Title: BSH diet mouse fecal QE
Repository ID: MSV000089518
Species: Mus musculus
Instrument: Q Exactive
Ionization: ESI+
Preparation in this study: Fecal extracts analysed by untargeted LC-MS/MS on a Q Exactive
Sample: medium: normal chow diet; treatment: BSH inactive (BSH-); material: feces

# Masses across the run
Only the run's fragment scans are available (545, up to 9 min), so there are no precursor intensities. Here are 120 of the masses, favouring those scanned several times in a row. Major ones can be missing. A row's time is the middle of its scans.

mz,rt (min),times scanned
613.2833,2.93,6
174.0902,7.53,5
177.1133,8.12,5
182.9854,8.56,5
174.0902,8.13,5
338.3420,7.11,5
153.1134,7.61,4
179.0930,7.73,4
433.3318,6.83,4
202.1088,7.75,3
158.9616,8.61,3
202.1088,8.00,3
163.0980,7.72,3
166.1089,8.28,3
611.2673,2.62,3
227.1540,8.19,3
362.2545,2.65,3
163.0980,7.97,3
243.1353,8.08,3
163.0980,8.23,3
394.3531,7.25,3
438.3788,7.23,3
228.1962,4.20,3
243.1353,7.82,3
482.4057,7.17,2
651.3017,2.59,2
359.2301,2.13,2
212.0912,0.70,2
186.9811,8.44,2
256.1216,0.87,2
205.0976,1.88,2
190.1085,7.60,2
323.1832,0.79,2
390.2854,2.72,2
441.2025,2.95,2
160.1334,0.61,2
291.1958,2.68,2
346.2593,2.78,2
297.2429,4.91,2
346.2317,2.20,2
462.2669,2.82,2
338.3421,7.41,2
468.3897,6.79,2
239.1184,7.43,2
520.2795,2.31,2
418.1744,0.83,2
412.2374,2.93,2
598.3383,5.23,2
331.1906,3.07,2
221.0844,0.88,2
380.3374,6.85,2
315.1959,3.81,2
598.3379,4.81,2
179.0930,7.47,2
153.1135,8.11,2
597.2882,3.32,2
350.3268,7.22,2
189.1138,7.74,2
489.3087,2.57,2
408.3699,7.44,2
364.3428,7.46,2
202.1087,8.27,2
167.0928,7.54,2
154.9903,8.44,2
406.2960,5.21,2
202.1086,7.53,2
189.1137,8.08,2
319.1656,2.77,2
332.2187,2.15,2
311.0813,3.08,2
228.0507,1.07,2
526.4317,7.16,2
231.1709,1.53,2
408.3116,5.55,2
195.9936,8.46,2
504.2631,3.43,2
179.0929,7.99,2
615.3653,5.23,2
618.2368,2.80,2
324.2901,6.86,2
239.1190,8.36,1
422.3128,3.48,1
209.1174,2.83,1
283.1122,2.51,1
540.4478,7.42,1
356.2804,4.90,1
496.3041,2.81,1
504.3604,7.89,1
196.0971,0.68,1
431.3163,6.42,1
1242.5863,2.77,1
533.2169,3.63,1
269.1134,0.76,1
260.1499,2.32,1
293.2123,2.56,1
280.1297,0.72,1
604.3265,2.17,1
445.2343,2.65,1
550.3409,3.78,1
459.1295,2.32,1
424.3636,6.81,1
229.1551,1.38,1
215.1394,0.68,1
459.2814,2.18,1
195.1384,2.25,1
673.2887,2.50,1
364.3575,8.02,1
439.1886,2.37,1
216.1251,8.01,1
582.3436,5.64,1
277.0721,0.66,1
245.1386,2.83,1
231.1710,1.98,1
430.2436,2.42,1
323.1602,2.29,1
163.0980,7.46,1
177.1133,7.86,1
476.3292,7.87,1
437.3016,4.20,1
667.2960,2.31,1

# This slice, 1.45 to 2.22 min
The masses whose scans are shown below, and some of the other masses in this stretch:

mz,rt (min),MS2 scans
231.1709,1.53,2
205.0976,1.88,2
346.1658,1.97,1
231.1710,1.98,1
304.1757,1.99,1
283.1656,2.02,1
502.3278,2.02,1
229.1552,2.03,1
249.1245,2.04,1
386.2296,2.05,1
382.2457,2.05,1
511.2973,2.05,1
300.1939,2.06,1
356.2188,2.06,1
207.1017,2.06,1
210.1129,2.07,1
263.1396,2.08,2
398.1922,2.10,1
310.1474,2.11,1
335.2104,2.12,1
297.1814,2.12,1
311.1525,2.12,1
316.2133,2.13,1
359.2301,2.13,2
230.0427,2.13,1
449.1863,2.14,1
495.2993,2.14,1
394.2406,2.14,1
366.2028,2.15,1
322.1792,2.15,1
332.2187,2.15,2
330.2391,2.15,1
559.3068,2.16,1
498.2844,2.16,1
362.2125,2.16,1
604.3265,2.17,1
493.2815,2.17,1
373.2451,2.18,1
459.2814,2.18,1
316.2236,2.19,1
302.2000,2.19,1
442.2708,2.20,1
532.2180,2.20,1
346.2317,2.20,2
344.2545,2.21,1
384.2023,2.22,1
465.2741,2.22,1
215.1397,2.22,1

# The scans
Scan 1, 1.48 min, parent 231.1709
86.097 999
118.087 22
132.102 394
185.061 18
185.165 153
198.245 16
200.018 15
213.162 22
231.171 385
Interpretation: C11H23N2O3+; most likely C11H22N2O3 as [M+H]+. No structure assigned. Likely class: Carboxylic acids and derivatives.
Peaks: 86.097 C5H12N+; 132.102 C6H14NO2+ (C5H9NO lost); 185.165 C10H21N2O+ (CH2O2 lost); 231.171 C11H23N2O3+ precursor
Ranked candidates for C11H22N2O3 [M+H]+: Valylleucine, CC(C)CC(NC(=O)C(N)C(C)C)C(=O)O: 0.25; ValylIsoleucine, CCC(C)C(NC(=O)C(N)C(C)C)C(=O)O: 0.11; Leucylvaline, CC(C)CC(N)C(=O)NC(C(=O)O)C(C)C: 0.04; none of these: 0.60

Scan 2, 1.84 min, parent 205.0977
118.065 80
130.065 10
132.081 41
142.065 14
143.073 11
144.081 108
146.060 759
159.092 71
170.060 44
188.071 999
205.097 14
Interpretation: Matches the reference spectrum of Tryptophan. Formula C11H12N2O2, ion [M+H]+, structure NC(Cc1c[nH]c2ccccc12)C(=O)O. Alternative with the same formula: O=C(O)CNCc1c[nH]c2ccccc12. (Indoles and derivatives).
Peaks: 118.065 C8H8N+ (C3H5NO2 lost); 130.065 C9H8N+ (C2H5NO2 lost); 132.081 C9H10N+ (C2H3NO2 lost); 142.065 C10H8N+ (CH5NO2 lost); 144.081 C10H10N+ (CH3NO2 lost); 146.060 C9H8NO+ (C2H5NO lost); 159.092 C10H11N2+ (CH2O2 lost); 170.060 C11H8NO+ (H2O + NH3 lost); 188.071 C11H10NO2+ (NH3 lost); 205.097 C11H13N2O2+ precursor

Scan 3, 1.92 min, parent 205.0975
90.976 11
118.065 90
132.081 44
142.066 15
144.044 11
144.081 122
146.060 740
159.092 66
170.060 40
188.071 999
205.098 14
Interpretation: Level 2: Tryptophan | C11H12N2O2 | [M+H]+ | NC(Cc1c[nH]c2ccccc12)C(=O)O Could also be O=C(O)CNCc1c[nH]c2ccccc12. Compound class: Indoles and derivatives.
Peaks: 118.065 C8H8N+ (C3H5NO2 lost); 132.081 C9H10N+ (C2H3NO2 lost); 142.066 C10H8N+ (CH5NO2 lost); 144.081 C10H10N+ (CH3NO2 lost); 146.060 C9H8NO+ (C2H5NO lost); 159.092 C10H11N2+ (CH2O2 lost); 170.060 C11H8NO+ (H2O + NH3 lost); 188.071 C11H10NO2+ (NH3 lost); 205.098 C11H13N2O2+ precursor

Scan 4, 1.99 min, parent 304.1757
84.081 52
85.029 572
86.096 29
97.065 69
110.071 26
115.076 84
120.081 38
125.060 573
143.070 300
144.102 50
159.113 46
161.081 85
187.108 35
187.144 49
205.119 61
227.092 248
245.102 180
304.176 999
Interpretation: CAR 7:1;O2, C14H25NO6, [M+H]+; acylcarnitine by its class-specific fragments. The places of the oxygens and of any double bond are not determined.
Peaks: 84.081 C5H10N+; 85.029 C4H5O2+; 86.096 C5H12N+; 97.065 C6H9O+; 115.076 C6H11O2+; 120.081 C8H10N+; 125.060 C7H9O2+; 143.070 C7H11O3+; 144.102 C7H14NO2+; 161.081 C7H13O4+; 227.092 C11H15O5+; 245.102 C11H17O6+ (C3H9N lost); 304.176 C14H26NO6+ precursor

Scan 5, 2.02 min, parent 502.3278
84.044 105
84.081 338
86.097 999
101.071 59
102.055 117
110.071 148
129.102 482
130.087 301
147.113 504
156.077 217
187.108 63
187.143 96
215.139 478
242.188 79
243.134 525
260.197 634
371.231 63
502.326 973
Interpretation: By mass alone: 156.077 C6H10N3O2+, 147.113 C6H15N2O2+, 130.087 C6H12NO2+, 129.102 C6H13N2O+, 110.071 C5H8N3+, 102.055 C4H8NO2+, 101.071 C4H9N2O+, 86.097 C5H12N+, 84.081 C5H10N+, 84.044 C4H6NO+. Often a marker: 86.097 (leucine or isoleucine immonium), 84.081 (lysine or pipecolate immonium); isomers are possible. Tentative formulas, best first: C28H44N3O5+, score 0.49. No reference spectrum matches.

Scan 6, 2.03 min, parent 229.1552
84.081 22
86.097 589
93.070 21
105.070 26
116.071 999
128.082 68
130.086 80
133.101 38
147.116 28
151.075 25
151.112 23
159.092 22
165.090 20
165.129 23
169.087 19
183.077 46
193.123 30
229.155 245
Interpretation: [M+H]+ of C11H20N2O3; a weak lead is H-Ile-Pro-OH, CCC(C)C(N)C(=O)N1CCCC1C(=O)O or something close to it. Likely class: Carboxylic acids and derivatives.
Peaks: 86.097 C5H12N+; 116.071 C5H10NO2+; 130.086 C6H12NO2+ (C5H9NO lost); 229.155 C11H21N2O3+ precursor
Ranked candidates for C11H20N2O3 [M+H]+: H-Ile-Pro-OH, CCC(C)C(N)C(=O)N1CCCC1C(=O)O: 0.18; Leucylproline, CC(C)CC(N)C(=O)N1CCCC1C(=O)O: 0.14; none of these: 0.68

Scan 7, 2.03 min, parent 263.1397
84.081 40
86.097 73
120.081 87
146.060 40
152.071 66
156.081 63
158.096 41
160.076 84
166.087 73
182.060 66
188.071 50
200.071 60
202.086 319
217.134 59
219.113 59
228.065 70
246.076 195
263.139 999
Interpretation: Best ion formula, uncertain: C14H19N2O3+.
Peaks: 84.081 C5H10N+; 86.097 C5H12N+; 120.081 C8H10N+; 146.060 C9H8NO+; 152.071 C8H10NO2+; 156.081 C11H10N+; 158.096 C11H12N+; 160.076 C10H10NO+; 166.087 C9H12NO2+ (C5H7NO lost); 182.060 C12H8NO+; 188.071 C11H10NO2+ (C3H9NO lost); 200.071 C12H10NO2+; 202.086 C12H12NO2+ (C2H7NO lost); 217.134 C13H17N2O+ (CH2O2 lost); 219.113 C12H15N2O2+ (C2H4O lost); 263.139 C14H19N2O3+ precursor

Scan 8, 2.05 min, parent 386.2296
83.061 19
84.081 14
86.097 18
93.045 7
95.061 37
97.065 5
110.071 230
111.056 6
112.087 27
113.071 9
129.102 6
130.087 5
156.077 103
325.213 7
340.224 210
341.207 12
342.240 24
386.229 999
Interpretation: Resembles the [M+H]+ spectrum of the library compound (CCCCCC(C)NC(Cc1cnc[nH]1)C(=O)O, m/z 254.1863); the precursor differs by +C5H8O4. Ion C18H32N3O6+, neutral C18H31N3O6.
Peaks: 83.061 C4H7N2+; 93.045 C5H5N2+; 95.061 C5H7N2+; 110.071 C5H8N3+; 112.087 C5H10N3+; 156.077 C6H10N3O2+; 340.224 C17H30N3O4+ (CH2O2 lost); 342.240 C17H32N3O4+ (CO2 lost); 386.229 C18H32N3O6+ precursor

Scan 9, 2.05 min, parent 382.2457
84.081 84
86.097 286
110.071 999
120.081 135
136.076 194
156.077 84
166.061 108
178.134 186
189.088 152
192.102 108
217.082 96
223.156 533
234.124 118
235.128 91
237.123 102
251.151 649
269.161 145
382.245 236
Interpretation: [M+H]+ of C18H31N5O4; a weak lead is CCC(C)C(NC(=O)C(Cc1cnc[nH]1)NC(=O)C(N)CC(C)C)C(=O)O or something close to it. Likely class: Polypeptides.
Peaks: 84.081 C5H10N+; 86.097 C5H12N+; 110.071 C5H8N3+; 120.081 C8H10N+; 136.076 C8H10NO+; 156.077 C6H10N3O2+; 166.061 C7H8N3O2+; 178.134 C10H16N3+; 189.088 C7H13N2O4+; 192.102 C11H14NO2+; 223.156 C11H19N4O+; 234.124 C12H16N3O2+; 237.123 C12H17N2O3+; 251.151 C12H19N4O2+; 269.161 C12H21N4O3+; 382.245 C18H32N5O4+ precursor

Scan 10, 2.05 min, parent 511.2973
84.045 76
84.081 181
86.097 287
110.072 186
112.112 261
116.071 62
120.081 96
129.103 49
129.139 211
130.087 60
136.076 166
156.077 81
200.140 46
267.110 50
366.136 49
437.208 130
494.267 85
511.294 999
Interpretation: By mass alone: 156.077 C6H10N3O2+, 136.076 C8H10NO+, 130.087 C6H12NO2+, 129.139 C7H17N2+, 129.103 C6H13N2O+, 120.081 C8H10N+, 116.071 C5H10NO2+, 112.112 C7H14N+, 110.072 C5H8N3+, 86.097 C5H12N+, 84.081 C5H10N+, 84.045 C4H6NO+. Often a marker: 136.076 (tyrosine immonium), 120.081 (phenylalanine immonium), 110.072 (histidine immonium); isomers are possible. Tentative formulas, best first: C21H43N4O10+, score 0.37. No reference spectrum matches.

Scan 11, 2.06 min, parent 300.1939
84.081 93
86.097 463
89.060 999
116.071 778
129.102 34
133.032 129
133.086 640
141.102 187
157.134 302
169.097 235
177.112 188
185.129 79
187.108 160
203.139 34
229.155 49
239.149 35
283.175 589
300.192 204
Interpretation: By mass alone: 157.134 C8H17N2O+, 116.071 C5H10NO2+, 89.060 C4H9O2+, 86.097 C5H12N+, 84.081 C5H10N+. Often a marker: 89.060 (polyethylene glycol unit), 86.097 (leucine or isoleucine immonium); isomers are possible. Tentative formulas, best first: C12H31NO5P+, score 0.26. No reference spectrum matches.

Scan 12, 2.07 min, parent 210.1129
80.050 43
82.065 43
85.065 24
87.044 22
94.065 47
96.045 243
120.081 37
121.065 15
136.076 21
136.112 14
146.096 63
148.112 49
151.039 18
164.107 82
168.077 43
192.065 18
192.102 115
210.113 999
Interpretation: The ion is C11H16NO3+.
Peaks: 80.050 C5H6N+; 82.065 C5H8N+; 85.065 C5H9O+; 87.044 C4H7O2+; 94.065 C6H8N+; 96.045 C5H6NO+; 120.081 C8H10N+ (C3H6O3 lost); 121.065 C8H9O+ (C3H7NO2 lost); 136.076 C8H10NO+ (C3H6O2 lost); 136.112 C9H14N+ (C2H2O3 lost); 146.096 C10H12N+ (CH2O2 + H2O lost); 148.112 C10H14N+ (CH2O3 lost); 151.039 C8H7O3+ (C3H9N lost); 164.107 C10H14NO+ (CH2O2 lost); 192.102 C11H14NO2+ (H2O lost); 210.113 C11H16NO3+ precursor
Ranked candidates for C11H15NO3 [M+H]+: 6-(2-formylpyrrol-1-yl)hexanoic acid, O=Cc1cccn1CCCCCC(=O)O: 0.14; CCC1C2=CCCN3C(=O)OC(C1O)C23: 0.06; CC1OC(=O)C(n2cccc2CO)C1C (in silico): 0.04; none of these: 0.76

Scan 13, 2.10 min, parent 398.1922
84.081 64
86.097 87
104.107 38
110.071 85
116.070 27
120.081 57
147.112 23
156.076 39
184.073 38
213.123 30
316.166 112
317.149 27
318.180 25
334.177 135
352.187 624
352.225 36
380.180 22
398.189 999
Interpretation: Precursor loses CH2O2 to 352.187, CH2O2 + H2O to 334.177. Tentative formulas, best first: C18H28N3O7+, score 0.69. If right, neutral C18H27N3O7, [M+H]+. Assuming C18H28N3O7+: fragments: 352.187 C17H26N3O5+, 334.177 C17H24N3O4+, 316.166 C17H22N3O3+, 156.076 C6H10N3O2+, 120.081 C8H10N+, 116.070 C5H10NO2+, 110.071 C5H8N3+, 104.107 C5H14NO+, 86.097 C5H12N+, 84.081 C5H10N+. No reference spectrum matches.

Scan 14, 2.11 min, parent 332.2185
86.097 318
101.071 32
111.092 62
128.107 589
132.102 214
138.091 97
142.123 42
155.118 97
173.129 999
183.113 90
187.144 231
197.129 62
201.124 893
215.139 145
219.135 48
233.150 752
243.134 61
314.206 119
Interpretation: C15H30N3O5+; most likely C15H29N3O5 as [M+H]+. No structure assigned. Likely class: Polypeptides.
Peaks: 86.097 C5H12N+; 111.092 C6H11N2+; 128.107 C7H14NO+; 132.102 C6H14NO2+; 138.091 C8H12NO+; 142.123 C8H16NO+; 155.118 C8H15N2O+; 173.129 C8H17N2O2+; 183.113 C9H15N2O2+; 187.144 C9H19N2O2+; 197.129 C10H17N2O2+; 201.124 C9H17N2O3+; 215.139 C10H19N2O3+; 219.135 C9H19N2O4+; 233.150 C10H21N2O4+ (C5H9NO lost); 243.134 C11H19N2O4+ (C4H11NO lost)
Ranked candidates for C15H29N3O5 [M+H]+: Val-Thr-Ile, CCC(C)C(NC(=O)C(NC(=O)C(N)C(C)C)C(C)O)C(=O)O: 0.08; Val-Thr-Leu, CC(C)CC(NC(=O)C(NC(=O)C(N)C(C)C)C(C)O)C(=O)O: 0.06; none of these: 0.86

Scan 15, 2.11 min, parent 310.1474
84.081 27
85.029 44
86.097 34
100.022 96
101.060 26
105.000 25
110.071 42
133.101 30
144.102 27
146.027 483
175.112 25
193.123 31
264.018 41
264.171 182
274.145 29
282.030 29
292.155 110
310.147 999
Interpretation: By mass alone: 144.102 C7H14NO2+, 133.101 C10H13+, 110.071 C5H8N3+, 101.060 C5H9O2+, 86.097 C5H12N+, 85.029 C4H5O2+, 84.081 C5H10N+. Formula: undetermined. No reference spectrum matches.

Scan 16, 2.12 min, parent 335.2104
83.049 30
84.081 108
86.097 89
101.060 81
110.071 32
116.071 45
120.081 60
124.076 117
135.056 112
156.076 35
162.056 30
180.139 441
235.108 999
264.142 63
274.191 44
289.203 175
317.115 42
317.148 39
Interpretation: By mass alone: 124.076 C7H10NO+, 120.081 C8H10N+, 101.060 C5H9O2+, 86.097 C5H12N+, 84.081 C5H10N+. Formula: undetermined. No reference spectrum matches.

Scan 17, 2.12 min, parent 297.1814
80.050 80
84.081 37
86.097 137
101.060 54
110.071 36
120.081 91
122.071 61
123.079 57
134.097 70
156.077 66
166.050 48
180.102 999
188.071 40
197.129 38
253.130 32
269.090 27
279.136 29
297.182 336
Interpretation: Best ion formula, uncertain: C15H25N2O4+. This spectrum alone may not be enough to confirm it.
Peaks: 80.050 C5H6N+; 86.097 C5H12N+; 101.060 C5H9O2+; 120.081 C8H10N+; 134.097 C9H12N+; 166.050 C8H8NO3+; 180.102 C10H14NO2+; 297.182 C15H25N2O4+ precursor

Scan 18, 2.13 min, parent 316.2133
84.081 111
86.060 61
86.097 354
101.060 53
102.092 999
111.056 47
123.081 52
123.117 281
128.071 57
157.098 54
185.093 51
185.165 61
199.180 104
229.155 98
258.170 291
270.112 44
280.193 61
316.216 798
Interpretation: Tentative formulas, best first: C16H30NO5+, score 0.58. If right, neutral C16H29NO5, [M+H]+. Assuming C16H30NO5+: fragments: 258.170 C13H24NO4+, 128.071 C6H10NO2+, 123.117 C9H15+, 123.081 C8H11O+, 102.092 C5H12NO+, 101.060 C5H9O2+, 86.097 C5H12N+, 86.060 C4H8NO+, 84.081 C5H10N+. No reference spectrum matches.

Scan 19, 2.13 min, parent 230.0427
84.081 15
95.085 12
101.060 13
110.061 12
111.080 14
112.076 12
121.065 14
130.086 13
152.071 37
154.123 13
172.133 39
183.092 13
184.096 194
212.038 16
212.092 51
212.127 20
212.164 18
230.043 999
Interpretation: By mass alone: 121.065 C8H9O+. Formula: undetermined. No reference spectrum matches.

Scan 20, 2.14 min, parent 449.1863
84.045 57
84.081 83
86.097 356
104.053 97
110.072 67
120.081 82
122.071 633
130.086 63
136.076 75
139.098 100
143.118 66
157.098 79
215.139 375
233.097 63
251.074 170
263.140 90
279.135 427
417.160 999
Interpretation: Precursor loses CH4O to 417.160. By mass alone: 157.098 C7H13N2O2+, 143.118 C7H15N2O+, 139.098 C6H11N4+, 136.076 C8H10NO+, 130.086 C6H12NO2+, 122.071 C6H8N3+, 120.081 C8H10N+, 110.072 C5H8N3+, 86.097 C5H12N+, 84.081 C5H10N+, 84.045 C4H6NO+. Often a marker: 86.097 (leucine or isoleucine immonium); isomers are possible. Tentative formulas, best first: C21H29N4O5S+, score 0.46. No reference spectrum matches.

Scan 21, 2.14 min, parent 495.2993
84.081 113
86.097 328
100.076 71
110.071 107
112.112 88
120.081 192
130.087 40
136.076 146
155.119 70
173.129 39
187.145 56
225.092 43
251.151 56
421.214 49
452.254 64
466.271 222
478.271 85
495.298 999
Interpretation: By mass alone: 173.129 C8H17N2O2+, 136.076 C8H10NO+, 120.081 C8H10N+, 112.112 C7H14N+, 110.071 C5H8N3+, 100.076 C5H10NO+, 86.097 C5H12N+, 84.081 C5H10N+. Often a marker: 136.076 (tyrosine immonium), 120.081 (phenylalanine immonium), 110.071 (histidine immonium); isomers are possible. Formula: undetermined. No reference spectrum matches.

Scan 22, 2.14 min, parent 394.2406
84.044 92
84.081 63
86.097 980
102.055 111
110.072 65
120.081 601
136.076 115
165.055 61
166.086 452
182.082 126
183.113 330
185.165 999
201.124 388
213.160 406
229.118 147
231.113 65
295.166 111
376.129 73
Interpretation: By mass alone: 136.076 C8H10NO+, 120.081 C8H10N+, 110.072 C5H8N3+, 102.055 C4H8NO2+, 86.097 C5H12N+, 84.081 C5H10N+, 84.044 C4H6NO+. Often a marker: 120.081 (phenylalanine immonium), 86.097 (leucine or isoleucine immonium); isomers are possible. Formula: undetermined. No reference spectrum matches.

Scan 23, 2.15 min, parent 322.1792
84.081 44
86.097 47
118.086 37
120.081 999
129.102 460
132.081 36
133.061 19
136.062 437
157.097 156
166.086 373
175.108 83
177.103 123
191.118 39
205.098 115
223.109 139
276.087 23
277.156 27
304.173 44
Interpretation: By mass alone: 157.097 C7H13N2O2+, 136.062 C5H6N5+, 129.102 C6H13N2O+, 120.081 C8H10N+. Often a marker: 136.062 (protonated adenine), 120.081 (phenylalanine immonium); isomers are possible. Formula: undetermined. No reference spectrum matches.

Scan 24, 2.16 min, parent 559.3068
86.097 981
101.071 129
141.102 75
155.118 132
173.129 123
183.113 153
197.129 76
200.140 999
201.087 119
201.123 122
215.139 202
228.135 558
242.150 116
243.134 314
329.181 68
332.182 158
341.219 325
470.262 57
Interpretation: C24H43N6O9+; most likely C24H42N6O9 as [M+H]+. No structure assigned.
Peaks: 86.097 C5H12N+; 101.071 C4H9N2O+; 141.102 C7H13N2O+; 155.118 C8H15N2O+; 173.129 C8H17N2O2+; 183.113 C9H15N2O2+; 197.129 C10H17N2O2+; 200.140 C9H18N3O2+; 201.087 C8H13N2O4+; 201.123 C9H17N2O3+; 215.139 C10H19N2O3+; 228.135 C10H18N3O3+; 242.150 C11H20N3O3+; 243.134 C11H19N2O4+; 332.182 C14H26N3O6+; 341.219 C16H29N4O4+; 470.262 C21H36N5O7+ (C3H7NO2 lost)

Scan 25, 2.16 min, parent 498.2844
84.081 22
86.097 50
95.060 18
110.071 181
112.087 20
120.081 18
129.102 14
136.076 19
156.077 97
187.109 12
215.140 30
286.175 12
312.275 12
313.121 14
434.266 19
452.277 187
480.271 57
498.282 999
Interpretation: By mass alone: 156.077 C6H10N3O2+, 136.076 C8H10NO+, 129.102 C6H13N2O+, 120.081 C8H10N+, 112.087 C5H10N3+, 110.071 C5H8N3+, 95.060 C5H7N2+, 86.097 C5H12N+, 84.081 C5H10N+. Often a marker: 110.071 (histidine immonium), 86.097 (leucine or isoleucine immonium); isomers are possible. Formula: undetermined. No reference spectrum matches.

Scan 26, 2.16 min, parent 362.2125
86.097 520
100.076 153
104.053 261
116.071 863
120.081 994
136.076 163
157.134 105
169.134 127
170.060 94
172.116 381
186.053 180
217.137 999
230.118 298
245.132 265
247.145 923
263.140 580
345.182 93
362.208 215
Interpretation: By mass alone: 169.134 C9H17N2O+, 157.134 C8H17N2O+, 136.076 C8H10NO+, 120.081 C8H10N+, 116.071 C5H10NO2+, 100.076 C5H10NO+, 86.097 C5H12N+. Often a marker: 136.076 (tyrosine immonium), 120.081 (phenylalanine immonium), 86.097 (leucine or isoleucine immonium); isomers are possible. Tentative formulas, best first: C16H32N3O4S+, score 0.32. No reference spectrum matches.

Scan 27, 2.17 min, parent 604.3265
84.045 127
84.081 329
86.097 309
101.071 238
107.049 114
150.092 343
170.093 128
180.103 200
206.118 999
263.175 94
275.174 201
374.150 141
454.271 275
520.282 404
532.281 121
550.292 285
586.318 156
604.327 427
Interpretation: Best ion formula, uncertain: C31H46N3O9+.
Peaks: 84.045 C4H6NO+; 84.081 C5H10N+; 86.097 C5H12N+; 101.071 C4H9N2O+; 107.049 C7H7O+; 150.092 C9H12NO+; 170.093 C7H12N3O2+; 180.103 C10H14NO2+; 206.118 C12H16NO2+; 263.175 C15H23N2O2+; 454.271 C26H36N3O4+; 520.282 C30H38N3O5+; 532.281 C31H38N3O5+; 550.292 C31H40N3O6+ (3 H2O lost); 604.327 C31H46N3O9+ precursor
Ranked candidates for C31H45N3O9 [M+H]+: O=C(CCc1ccc(O)cc1)NCCCN(CCCCNCC(=O)C(O)C(O)C(O)CO)C(=O)CCc1ccc(O)cc1 (in silico): 0.14; none of these: 0.86

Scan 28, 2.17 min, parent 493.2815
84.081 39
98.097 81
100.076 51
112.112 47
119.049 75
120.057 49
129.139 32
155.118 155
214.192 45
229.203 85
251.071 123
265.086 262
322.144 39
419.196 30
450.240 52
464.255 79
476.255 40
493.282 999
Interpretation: [M+H]+ of C28H36N4O4; a weak lead is O=C1C2c3cc(ccc3OC2c2ccc(O)cc2)C2CC(O)=NCCCN1CCCCNCCCN2 or something close to it. Likely class: 2-arylbenzofuran flavonoids.
Peaks: 84.081 C5H10N+; 98.097 C6H12N+; 100.076 C5H10NO+; 112.112 C7H14N+; 119.049 C8H7O+; 120.057 C8H8O+•; 129.139 C7H17N2+; 155.118 C8H15N2O+; 214.192 C11H24N3O+; 229.203 C11H25N4O+; 251.071 C16H11O3+; 265.086 C17H13O3+; 322.144 C20H20NO3+; 419.196 C25H27N2O4+ (C3H10N2 lost); 450.240 C26H32N3O4+ (C2H5N lost); 464.255 C27H34N3O4+ (CH3N lost); 476.255 C28H34N3O4+ (NH3 lost); 493.282 C28H37N4O4+ precursor
Ranked candidates for C28H36N4O4 [M+H]+: O=C1C2c3cc(ccc3OC2c2ccc(O)cc2)C2CC(O)=NCCCN1CCCCNCCCN2: 0.35; O=C1CC2NCCCNCCCCN(CCCN1)C(=O)C=Cc1ccc(O)c(c1)Oc1ccc2cc1: 0.12; O=C1CC2NCCCNCCCCN(CCCN1)C(=O)C1c3c(cccc32)OC1c1ccc(O)cc1: 0.11; O=C1CC2NCCCCNCCCN(CCCN1)C(=O)C1c3cc2ccc3OC1c1ccc(O)cc1: 0.06; none of these: 0.36

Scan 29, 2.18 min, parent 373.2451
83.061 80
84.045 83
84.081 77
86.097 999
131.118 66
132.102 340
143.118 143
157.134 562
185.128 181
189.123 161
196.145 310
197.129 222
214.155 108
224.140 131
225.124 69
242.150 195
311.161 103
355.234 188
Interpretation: [M+H]+ of C17H32N4O5; a weak lead is Gln-Leu-Ile, CCC(C)C(NC(=O)C(CC(C)C)NC(=O)C(N)CCC(N)=O)C(=O)O or something close to it.
Peaks: 83.061 C4H7N2+; 84.045 C4H6NO+; 84.081 C5H10N+; 86.097 C5H12N+; 131.118 C6H15N2O+; 132.102 C6H14NO2+; 143.118 C7H15N2O+; 157.134 C8H17N2O+; 185.128 C9H17N2O2+; 189.123 C8H17N2O3+; 196.145 C10H18N3O+; 197.129 C10H17N2O2+; 214.155 C10H20N3O2+; 224.140 C11H18N3O2+; 225.124 C11H17N2O3+; 242.150 C11H20N3O3+; 355.234 C17H31N4O4+ (H2O lost)

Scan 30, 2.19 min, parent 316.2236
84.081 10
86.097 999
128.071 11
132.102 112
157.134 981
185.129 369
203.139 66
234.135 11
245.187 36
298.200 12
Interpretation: C15H30N3O4+; most likely C15H29N3O4 as [M+H]+. No structure assigned.
Peaks: 86.097 C5H12N+; 132.102 C6H14NO2+; 157.134 C8H17N2O+; 185.129 C9H17N2O2+; 203.139 C9H19N2O3+
Ranked candidates for C15H29N3O4 [M+H]+: Ala-Ile-Ile, CCC(C)C(NC(=O)C(NC(=O)C(C)N)C(C)CC)C(=O)O: 0.08; Ala-Ile-Leu, CCC(C)C(NC(=O)C(C)N)C(=O)NC(CC(C)C)C(=O)O: 0.06; Ala-Leu-Ile, CCC(C)C(NC(=O)C(CC(C)C)NC(=O)C(C)N)C(=O)O: 0.05; Ala-Leu-Leu, CC(C)CC(NC(=O)C(CC(C)C)NC(=O)C(C)N)C(=O)O: 0.03; none of these: 0.78

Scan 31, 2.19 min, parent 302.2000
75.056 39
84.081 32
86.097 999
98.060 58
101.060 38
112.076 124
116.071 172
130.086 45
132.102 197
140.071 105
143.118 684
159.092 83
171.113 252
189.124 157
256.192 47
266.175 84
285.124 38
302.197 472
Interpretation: By mass alone: 143.118 C7H15N2O+, 112.076 C6H10NO+, 98.060 C5H8NO+, 86.097 C5H12N+. Often a marker: 86.097 (leucine or isoleucine immonium); isomers are possible. Tentative formulas, best first: C14H29N3O2P+, score 0.50. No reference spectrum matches.

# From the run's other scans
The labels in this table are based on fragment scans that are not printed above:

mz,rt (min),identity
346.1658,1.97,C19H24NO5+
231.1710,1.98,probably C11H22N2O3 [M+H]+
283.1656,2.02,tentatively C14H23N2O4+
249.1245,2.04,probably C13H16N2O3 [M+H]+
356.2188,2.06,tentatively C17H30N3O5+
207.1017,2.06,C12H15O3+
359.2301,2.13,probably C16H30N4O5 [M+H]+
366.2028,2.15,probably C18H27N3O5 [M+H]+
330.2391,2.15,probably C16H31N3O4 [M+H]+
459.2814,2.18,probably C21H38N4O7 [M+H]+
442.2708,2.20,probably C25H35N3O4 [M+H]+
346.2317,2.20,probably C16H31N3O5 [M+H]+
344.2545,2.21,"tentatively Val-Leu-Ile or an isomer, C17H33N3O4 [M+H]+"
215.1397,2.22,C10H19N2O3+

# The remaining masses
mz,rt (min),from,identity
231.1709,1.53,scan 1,probably C11H22N2O3 [M+H]+
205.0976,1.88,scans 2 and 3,"putatively Tryptophan or an isomer, C11H12N2O2 [M+H]+"
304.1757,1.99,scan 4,"CAR 7:1;O2, C14H25NO6 [M+H]+"
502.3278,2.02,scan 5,unknown
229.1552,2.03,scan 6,"tentatively H-Ile-Pro-OH or an isomer, C11H20N2O3 [M+H]+"
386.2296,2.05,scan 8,probably C18H31N3O6 [M+H]+
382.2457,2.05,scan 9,"tentatively CCC(C)C(NC(=O)C(Cc1cnc[nH]1)NC(=O)C(N)CC(C)C)C(=O)O or an isomer, C18H31N5O4 [M+H]+"
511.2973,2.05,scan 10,unknown
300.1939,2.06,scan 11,unknown
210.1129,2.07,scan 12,C11H16NO3+
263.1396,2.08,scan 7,tentatively C14H19N2O3+
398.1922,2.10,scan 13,unknown
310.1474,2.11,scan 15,unknown
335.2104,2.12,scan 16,unknown
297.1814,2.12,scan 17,tentatively C15H25N2O4+
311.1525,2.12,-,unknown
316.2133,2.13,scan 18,unknown
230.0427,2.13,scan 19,unknown
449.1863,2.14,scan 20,unknown
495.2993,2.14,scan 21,unknown
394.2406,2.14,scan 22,unknown
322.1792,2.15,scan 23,unknown
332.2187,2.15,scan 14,probably C15H29N3O5 [M+H]+
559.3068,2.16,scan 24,probably C24H42N6O9 [M+H]+
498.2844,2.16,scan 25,unknown
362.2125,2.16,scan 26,unknown
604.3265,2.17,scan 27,tentatively C31H46N3O9+
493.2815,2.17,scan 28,"tentatively O=C1C2c3cc(ccc3OC2c2ccc(O)cc2)C2CC(O)=NCCCN1CCCCNCCCN2 or an isomer, C28H36N4O4 [M+H]+"
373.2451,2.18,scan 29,"tentatively Gln-Leu-Ile or an isomer, C17H32N4O5 [M+H]+"
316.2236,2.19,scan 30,probably C15H29N3O4 [M+H]+
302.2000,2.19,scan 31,unknown
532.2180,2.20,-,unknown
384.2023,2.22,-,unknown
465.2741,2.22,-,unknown